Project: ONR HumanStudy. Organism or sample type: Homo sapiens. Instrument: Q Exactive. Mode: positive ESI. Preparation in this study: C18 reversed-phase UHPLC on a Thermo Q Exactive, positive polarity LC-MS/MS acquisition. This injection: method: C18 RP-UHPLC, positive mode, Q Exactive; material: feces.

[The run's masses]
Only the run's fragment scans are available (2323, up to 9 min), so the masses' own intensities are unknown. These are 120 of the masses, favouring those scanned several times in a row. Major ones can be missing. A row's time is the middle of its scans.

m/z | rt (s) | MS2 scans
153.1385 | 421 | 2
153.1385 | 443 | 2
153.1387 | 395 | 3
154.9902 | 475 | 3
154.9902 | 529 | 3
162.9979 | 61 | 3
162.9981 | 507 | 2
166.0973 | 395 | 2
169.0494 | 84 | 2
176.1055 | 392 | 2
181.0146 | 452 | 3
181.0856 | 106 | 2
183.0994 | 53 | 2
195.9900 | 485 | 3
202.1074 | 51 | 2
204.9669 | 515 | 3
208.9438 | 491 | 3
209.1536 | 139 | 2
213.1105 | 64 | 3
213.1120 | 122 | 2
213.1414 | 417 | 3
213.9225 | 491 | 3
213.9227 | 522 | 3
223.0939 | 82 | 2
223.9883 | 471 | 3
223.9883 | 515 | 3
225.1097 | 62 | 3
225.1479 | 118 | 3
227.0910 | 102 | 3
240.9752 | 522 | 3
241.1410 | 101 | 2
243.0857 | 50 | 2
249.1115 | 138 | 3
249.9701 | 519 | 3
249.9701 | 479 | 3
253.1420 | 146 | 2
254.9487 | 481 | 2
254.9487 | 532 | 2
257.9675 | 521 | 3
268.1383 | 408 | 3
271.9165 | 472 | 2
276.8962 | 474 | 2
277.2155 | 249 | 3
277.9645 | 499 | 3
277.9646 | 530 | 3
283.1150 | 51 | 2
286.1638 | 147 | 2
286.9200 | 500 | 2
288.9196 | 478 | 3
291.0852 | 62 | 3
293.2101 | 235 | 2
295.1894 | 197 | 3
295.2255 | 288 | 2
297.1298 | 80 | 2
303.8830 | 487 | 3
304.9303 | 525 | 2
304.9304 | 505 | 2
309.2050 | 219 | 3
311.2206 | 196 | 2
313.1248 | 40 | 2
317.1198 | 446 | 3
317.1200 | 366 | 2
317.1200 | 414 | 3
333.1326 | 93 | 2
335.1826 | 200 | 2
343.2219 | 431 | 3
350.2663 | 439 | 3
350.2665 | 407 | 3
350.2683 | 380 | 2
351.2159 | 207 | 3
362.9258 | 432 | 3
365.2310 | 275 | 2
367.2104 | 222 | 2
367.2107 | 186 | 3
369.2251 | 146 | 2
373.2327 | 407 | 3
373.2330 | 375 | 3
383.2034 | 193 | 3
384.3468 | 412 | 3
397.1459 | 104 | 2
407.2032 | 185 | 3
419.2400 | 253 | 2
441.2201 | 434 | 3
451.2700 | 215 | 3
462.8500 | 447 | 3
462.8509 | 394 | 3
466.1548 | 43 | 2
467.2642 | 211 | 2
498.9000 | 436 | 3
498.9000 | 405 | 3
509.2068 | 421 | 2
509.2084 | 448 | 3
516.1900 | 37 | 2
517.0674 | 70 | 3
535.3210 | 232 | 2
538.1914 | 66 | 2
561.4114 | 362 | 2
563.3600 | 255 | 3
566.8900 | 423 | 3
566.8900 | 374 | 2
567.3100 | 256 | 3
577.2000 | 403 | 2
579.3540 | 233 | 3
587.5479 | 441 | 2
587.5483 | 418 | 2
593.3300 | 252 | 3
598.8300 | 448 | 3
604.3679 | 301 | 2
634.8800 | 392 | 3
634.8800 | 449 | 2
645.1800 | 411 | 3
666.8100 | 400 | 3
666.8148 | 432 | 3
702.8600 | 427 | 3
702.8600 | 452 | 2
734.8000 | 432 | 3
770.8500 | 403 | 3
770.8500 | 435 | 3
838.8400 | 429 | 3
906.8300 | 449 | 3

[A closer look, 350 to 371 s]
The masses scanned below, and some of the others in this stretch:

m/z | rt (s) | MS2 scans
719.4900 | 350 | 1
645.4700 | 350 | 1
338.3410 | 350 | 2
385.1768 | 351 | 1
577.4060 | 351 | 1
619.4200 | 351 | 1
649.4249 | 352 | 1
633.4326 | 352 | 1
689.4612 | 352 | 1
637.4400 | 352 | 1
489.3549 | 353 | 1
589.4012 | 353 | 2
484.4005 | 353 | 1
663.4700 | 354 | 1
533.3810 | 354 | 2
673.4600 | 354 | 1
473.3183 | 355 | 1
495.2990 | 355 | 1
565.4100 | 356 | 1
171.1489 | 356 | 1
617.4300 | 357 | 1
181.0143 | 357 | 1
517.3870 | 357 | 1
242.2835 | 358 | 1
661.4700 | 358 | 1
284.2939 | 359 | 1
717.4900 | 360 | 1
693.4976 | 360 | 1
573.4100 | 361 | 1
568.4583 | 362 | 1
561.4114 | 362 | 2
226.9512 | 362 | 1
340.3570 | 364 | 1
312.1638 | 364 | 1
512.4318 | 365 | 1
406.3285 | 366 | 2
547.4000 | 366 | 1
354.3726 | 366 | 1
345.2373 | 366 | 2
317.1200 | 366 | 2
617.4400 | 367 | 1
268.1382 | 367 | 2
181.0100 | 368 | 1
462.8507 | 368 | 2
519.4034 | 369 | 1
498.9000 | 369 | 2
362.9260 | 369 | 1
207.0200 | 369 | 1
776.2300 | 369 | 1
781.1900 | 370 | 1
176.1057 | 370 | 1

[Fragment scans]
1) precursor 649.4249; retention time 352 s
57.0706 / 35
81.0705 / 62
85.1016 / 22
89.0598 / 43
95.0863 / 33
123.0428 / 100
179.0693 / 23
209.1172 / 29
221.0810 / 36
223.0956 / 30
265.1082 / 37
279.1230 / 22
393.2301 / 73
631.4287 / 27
Small ions: 95.0863 C7H11+, 89.0598 C4H9O2+, 85.1016 C6H13+, 81.0705 C6H9+, 57.0706 C4H9+. Commonly read as 89.0598 (polyethylene glycol unit), though other structures fit. No formula scored well. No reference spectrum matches.

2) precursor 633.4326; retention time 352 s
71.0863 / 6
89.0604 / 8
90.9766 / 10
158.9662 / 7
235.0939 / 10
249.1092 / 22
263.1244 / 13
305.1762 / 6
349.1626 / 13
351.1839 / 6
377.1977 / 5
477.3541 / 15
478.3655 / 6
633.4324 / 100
Small ions: 89.0604 C4H9O2+, 71.0863 C5H11+. Commonly read as 89.0604 (polyethylene glycol unit), though other structures fit. No formula scored well. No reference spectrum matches.

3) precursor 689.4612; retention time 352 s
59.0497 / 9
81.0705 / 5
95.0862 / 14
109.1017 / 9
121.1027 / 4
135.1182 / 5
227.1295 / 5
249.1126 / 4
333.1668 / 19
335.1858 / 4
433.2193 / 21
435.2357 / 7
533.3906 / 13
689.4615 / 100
Small ions: 135.1182 C10H15+, 109.1017 C8H13+, 95.0862 C7H11+, 81.0705 C6H9+, 59.0497 C3H7O+. No formula scored well. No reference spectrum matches.

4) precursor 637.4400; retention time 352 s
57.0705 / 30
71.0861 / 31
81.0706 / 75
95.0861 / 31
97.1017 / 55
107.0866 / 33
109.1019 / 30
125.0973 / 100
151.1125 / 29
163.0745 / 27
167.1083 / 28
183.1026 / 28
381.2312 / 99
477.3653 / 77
Small ions: 109.1019 C8H13+, 107.0866 C8H11+, 97.1017 C7H13+, 95.0861 C7H11+, 81.0706 C6H9+, 71.0861 C5H11+, 57.0705 C4H9+. No formula scored well. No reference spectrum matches.

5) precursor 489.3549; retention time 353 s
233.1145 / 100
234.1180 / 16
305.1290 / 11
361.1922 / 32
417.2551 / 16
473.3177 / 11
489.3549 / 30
C28H50NaO5+; most likely C28H50O5 as [M+Na]+. No structure assigned.
Assigned peaks:
233.1145 C12H18NaO3+
489.3549 C28H50NaO5+ precursor

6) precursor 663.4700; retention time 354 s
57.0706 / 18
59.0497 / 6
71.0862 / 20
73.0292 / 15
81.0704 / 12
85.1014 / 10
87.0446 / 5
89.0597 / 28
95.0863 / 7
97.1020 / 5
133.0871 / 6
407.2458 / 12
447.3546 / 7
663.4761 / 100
Small ions: 97.1020 C7H13+, 95.0863 C7H11+, 89.0597 C4H9O2+, 87.0446 C4H7O2+, 85.1014 C6H13+, 81.0704 C6H9+, 73.0292 C3H5O2+, 71.0862 C5H11+, 59.0497 C3H7O+, 57.0706 C4H9+. Commonly read as 89.0597 (polyethylene glycol unit), though other structures fit. No formula scored well. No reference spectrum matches.

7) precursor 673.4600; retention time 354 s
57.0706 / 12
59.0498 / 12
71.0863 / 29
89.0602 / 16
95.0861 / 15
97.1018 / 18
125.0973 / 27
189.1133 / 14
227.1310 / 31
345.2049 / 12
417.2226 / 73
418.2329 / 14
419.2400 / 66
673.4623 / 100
Small ions: 97.1018 C7H13+, 95.0861 C7H11+, 89.0602 C4H9O2+, 71.0863 C5H11+, 59.0498 C3H7O+, 57.0706 C4H9+. Commonly read as 89.0602 (polyethylene glycol unit), though other structures fit. No formula scored well. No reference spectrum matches.

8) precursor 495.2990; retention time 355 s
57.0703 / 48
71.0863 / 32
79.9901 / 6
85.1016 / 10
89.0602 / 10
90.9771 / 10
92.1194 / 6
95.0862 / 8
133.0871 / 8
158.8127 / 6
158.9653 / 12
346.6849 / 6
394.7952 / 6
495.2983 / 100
C29H45NaO3P+; most likely C29H45O3P as [M+Na]+. No structure assigned. Likely class: Benzene and substituted derivatives. This ion alone may not settle the call.
Assigned peaks:
57.0703 C4H9+
71.0863 C5H11+
85.1016 C6H13+
95.0862 C7H11+
495.2983 C29H45NaO3P+ precursor

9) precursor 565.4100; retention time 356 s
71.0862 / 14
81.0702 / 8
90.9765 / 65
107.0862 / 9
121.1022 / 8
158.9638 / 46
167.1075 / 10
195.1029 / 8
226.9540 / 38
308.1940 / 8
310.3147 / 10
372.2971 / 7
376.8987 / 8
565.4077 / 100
Small ions: 107.0862 C8H11+, 81.0702 C6H9+, 71.0862 C5H11+. No formula scored well. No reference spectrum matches.

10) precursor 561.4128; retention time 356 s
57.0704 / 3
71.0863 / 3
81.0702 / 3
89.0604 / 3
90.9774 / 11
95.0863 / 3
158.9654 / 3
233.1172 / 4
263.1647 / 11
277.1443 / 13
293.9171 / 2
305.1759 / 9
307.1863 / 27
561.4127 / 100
Tentative composition C32H58NaO6+. This ion alone may not settle the call.
Assigned peaks:
57.0704 C4H9+
71.0863 C5H11+
81.0702 C6H9+
95.0863 C7H11+
233.1172 C14H17O3+
263.1647 C16H23O3+
277.1443 C16H21O4+
305.1759 C18H25O4+
307.1863 C16H28NaO4+
561.4127 C32H58NaO6+ precursor

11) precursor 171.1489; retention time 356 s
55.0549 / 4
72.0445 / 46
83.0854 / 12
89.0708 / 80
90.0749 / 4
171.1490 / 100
C9H19N2O+; most likely C9H18N2O as [M+H]+. No structure assigned.
Assigned peaks:
55.0549 C4H7+
72.0445 C3H6NO+ loss of C6H13N
83.0854 C6H11+ loss of C3H8N2O
89.0708 C3H9N2O+ loss of C6H10
171.1490 C9H19N2O+ precursor
Possible structures for C9H18N2O [M+H]+ (probability):
28% 3-Cyclohexyl-1,1-dimethylurea, CN(C)C(=O)NC1CCCCC1
72% something else

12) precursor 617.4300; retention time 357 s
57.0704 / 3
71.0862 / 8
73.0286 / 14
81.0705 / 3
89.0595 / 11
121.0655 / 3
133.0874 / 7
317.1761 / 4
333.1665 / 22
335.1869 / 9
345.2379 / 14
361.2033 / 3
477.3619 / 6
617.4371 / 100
Small ions: 89.0595 C4H9O2+, 81.0705 C6H9+, 73.0286 C3H5O2+, 71.0862 C5H11+, 57.0704 C4H9+. Commonly read as 89.0595 (polyethylene glycol unit), though other structures fit. No formula scored well. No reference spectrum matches.

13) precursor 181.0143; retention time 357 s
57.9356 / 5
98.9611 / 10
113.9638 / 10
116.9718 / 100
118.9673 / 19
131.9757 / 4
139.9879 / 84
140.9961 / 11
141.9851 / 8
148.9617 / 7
Reads as inorganic or metal-containing ion.

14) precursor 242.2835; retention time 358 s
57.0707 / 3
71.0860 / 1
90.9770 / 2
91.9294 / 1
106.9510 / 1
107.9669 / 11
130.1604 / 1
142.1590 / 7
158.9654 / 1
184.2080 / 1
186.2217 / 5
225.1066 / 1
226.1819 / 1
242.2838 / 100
The ion is C16H36N+.

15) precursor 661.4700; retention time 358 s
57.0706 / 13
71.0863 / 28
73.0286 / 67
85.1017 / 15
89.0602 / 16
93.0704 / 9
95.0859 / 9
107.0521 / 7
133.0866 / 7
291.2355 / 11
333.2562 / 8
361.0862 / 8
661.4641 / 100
Small ions: 95.0859 C7H11+, 93.0704 C7H9+, 89.0602 C4H9O2+, 85.1017 C6H13+, 73.0286 C3H5O2+, 71.0863 C5H11+, 57.0706 C4H9+. Commonly read as 89.0602 (polyethylene glycol unit), though other structures fit. No formula scored well. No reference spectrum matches.

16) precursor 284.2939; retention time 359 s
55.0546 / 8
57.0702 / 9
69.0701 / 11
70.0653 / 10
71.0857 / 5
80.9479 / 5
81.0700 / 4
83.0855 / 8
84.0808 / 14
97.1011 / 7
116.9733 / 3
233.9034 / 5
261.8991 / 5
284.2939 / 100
C18H38NO+; most likely C18H37NO as [M+H]+. No structure assigned.
Assigned peaks:
55.0546 C4H7+
57.0702 C4H9+
69.0701 C5H9+
70.0653 C4H8N+
71.0857 C5H11+
81.0700 C6H9+
83.0855 C6H11+
84.0808 C5H10N+
97.1011 C7H13+
284.2939 C18H38NO+ precursor
Possible structures for C18H37NO [M+H]+ (probability):
18% N-octadecylidenehydroxylamine, CCCCCCCCCCCCCCCCCC=NO
82% something else

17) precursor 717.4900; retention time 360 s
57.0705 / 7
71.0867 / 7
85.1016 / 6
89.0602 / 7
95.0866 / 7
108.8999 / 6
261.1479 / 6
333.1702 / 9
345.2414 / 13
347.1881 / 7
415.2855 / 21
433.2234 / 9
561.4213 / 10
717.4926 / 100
Small ions: 95.0866 C7H11+, 89.0602 C4H9O2+, 85.1016 C6H13+, 71.0867 C5H11+, 57.0705 C4H9+. Commonly read as 89.0602 (polyethylene glycol unit), though other structures fit. No formula scored well. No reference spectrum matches.

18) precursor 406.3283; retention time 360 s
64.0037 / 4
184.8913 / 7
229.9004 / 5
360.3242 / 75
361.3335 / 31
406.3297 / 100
The ion is C23H45NNaO3+. This ion alone may not settle the call.
Assigned peaks:
360.3242 C22H43NNaO+ loss of CH2O2
406.3297 C23H45NNaO3+ precursor

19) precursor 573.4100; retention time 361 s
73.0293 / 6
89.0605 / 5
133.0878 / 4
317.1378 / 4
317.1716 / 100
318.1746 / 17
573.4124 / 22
C33H58NaO6+; most likely C33H58O6 as [M+Na]+. No structure assigned.
Assigned peaks:
73.0293 C3H5O2+
317.1378 C16H22NaO5+
317.1716 C17H26NaO4+
573.4124 C33H58NaO6+ precursor

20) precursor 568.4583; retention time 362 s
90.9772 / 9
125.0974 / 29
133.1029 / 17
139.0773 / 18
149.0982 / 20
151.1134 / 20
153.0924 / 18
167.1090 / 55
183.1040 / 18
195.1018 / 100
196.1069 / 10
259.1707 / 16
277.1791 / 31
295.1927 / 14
Elutes with scan 19, and the two masses fit one molecule, C33H58O6, as [M+Na]+ there and [M+NH4]+ here. The ion is then C33H62NO6+.
Assigned peaks:
153.0924 C9H13O2+
195.1018 C11H15O3+
259.1707 C17H23O2+
277.1791 C17H25O3+

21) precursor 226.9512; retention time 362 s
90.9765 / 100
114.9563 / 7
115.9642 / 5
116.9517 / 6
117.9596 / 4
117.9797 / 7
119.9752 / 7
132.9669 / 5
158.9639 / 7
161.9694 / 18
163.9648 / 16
Reads as salt cluster ion.

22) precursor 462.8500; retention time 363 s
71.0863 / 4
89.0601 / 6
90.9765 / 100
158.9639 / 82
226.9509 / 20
Likely salt cluster ion: C4H8O10Cl2Na6K+.

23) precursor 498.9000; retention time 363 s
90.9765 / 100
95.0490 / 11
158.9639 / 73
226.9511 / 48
Reads as salt cluster ion.

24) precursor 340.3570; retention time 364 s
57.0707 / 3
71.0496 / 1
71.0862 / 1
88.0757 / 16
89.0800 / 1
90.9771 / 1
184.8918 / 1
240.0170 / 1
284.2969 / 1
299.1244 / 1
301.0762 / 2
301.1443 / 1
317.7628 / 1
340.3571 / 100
Tentative composition C22H46NO+. A better scan would help confirm this.
Assigned peaks:
57.0707 C4H9+
71.0496 C4H7O+
71.0862 C5H11+
88.0757 C4H10NO+
284.2969 C18H38NO+ loss of C4H8
340.3571 C22H46NO+ precursor
Possible structures for C22H45NO [M+H]+ (probability):
34% Docosanamide, CCCCCCCCCCCCCCCCCCCCCC(N)=O
66% something else

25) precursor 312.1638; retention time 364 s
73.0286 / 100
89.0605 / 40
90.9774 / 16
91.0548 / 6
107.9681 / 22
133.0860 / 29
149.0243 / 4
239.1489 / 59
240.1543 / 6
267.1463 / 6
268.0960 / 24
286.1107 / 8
C12H26NO8+; most likely C12H22O8 as [M+NH4]+. No structure assigned.
Assigned peaks:
73.0286 C3H5O2+
89.0605 C4H9O2+
91.0548 C7H7+
133.0860 C6H13O3+
149.0243 C8H5O3+
239.1489 C10H23O6+ loss of C2H3NO2
Possible structures for C12H22O8 [M+NH4]+ (probability):
16% O=COCCOCCOCCOCCOCCOC=O (in silico)
5% O=C(O)CCOCCOCCOCCOCCC(=O)O
79% something else

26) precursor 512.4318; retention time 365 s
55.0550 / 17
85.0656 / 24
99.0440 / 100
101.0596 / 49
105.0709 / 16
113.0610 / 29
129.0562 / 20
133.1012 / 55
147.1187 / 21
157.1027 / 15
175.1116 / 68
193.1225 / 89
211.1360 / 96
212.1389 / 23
Tentative composition C30H58NO5+.
Assigned peaks:
55.0550 C4H7+
85.0656 C5H9O+
99.0440 C5H7O2+
101.0596 C5H9O2+
105.0709 C8H9+
113.0610 C6H9O2+
133.1012 C10H13+
175.1116 C12H15O+
193.1225 C12H17O2+

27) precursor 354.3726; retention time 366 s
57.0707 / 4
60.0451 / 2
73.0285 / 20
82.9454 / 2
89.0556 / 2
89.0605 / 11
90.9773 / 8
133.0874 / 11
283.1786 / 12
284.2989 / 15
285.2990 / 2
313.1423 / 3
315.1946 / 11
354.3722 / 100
Tentative composition C23H48NO+. A better scan would help confirm this.

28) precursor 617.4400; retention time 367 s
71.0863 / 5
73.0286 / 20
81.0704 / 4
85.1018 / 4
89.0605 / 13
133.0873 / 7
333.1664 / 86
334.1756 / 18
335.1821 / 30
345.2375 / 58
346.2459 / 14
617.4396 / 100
Tentative composition C35H62NaO7+. This ion alone may not settle the call.
Assigned peaks:
71.0863 C5H11+
73.0286 C3H5O2+
81.0704 C6H9+
85.1018 C6H13+
345.2375 C20H34NaO3+
617.4396 C35H62NaO7+ precursor

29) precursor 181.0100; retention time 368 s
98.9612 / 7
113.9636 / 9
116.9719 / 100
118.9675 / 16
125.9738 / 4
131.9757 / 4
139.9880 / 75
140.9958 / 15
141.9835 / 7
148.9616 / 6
Reads as inorganic or metal-containing ion.

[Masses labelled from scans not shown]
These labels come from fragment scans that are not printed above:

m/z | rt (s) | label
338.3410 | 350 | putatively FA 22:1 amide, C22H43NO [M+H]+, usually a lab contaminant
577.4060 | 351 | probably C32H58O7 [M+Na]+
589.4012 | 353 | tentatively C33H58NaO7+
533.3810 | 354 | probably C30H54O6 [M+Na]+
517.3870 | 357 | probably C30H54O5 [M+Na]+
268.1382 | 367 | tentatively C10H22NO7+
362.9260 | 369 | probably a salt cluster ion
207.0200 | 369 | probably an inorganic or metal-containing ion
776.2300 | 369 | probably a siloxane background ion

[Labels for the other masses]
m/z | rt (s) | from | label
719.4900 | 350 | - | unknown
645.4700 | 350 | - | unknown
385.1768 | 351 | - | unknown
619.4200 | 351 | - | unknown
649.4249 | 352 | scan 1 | unknown
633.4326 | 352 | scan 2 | unknown
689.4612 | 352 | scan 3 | unknown
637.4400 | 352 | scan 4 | unknown
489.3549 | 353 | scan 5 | probably C28H50O5 [M+Na]+
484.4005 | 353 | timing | probably [M+NH4]+ of the molecule that gives 489.3549 (C28H50O5)
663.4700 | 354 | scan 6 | unknown
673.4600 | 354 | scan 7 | unknown
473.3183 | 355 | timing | probably [M+H]+ of the molecule that gives 495.2990 (C29H45O3P)
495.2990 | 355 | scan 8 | probably C29H45O3P [M+Na]+
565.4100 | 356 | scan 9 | unknown
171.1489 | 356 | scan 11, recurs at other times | probably C9H18N2O [M+H]+ (perhaps background, or a peak's tail)
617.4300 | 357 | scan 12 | unknown
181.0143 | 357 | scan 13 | probably an inorganic or metal-containing ion
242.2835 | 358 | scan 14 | probably C16H36N+
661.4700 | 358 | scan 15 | unknown
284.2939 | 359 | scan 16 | probably C18H37NO [M+H]+
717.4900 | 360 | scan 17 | unknown
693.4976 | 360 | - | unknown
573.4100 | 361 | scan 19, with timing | probably [M+Na]+ of the molecule that gives 568.4583 (C33H58O6)
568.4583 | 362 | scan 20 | probably C33H58O6 [M+NH4]+
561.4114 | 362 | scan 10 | tentatively C32H58NaO6+
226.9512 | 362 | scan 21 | probably a salt cluster ion
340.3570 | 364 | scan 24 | tentatively C22H46NO+
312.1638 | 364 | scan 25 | probably C12H22O8 [M+NH4]+
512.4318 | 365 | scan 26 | tentatively C30H58NO5+
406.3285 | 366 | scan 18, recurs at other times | probably C23H45NNaO3+ (perhaps background, or a peak's tail)
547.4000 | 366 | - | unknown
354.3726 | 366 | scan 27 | tentatively C23H48NO+
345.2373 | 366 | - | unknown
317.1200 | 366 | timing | probably [M+Na]+ of the molecule that gives 312.1638 (C12H22O8)
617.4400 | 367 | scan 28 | tentatively C35H62NaO7+
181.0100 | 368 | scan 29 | probably an inorganic or metal-containing ion
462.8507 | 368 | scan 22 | probably a salt cluster ion
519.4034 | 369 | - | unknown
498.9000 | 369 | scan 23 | probably a salt cluster ion
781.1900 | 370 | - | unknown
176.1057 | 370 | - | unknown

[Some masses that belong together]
- At 353 s, 2 masses probably come from one molecule, C28H50O5: 489.3549 [M+Na]+ and 484.4005 [M+NH4]+.
- At 355 s, 2 masses probably come from one molecule, C29H45O3P: 495.2990 [M+Na]+ and 473.3183 [M+H]+.
- At 362 s, 2 masses probably come from one molecule, C33H58O6: 568.4583 [M+NH4]+ and 573.4100 [M+Na]+.
- At 364 s, 2 masses probably come from one molecule, C12H22O8: 312.1638 [M+NH4]+ and 317.1200 [M+Na]+.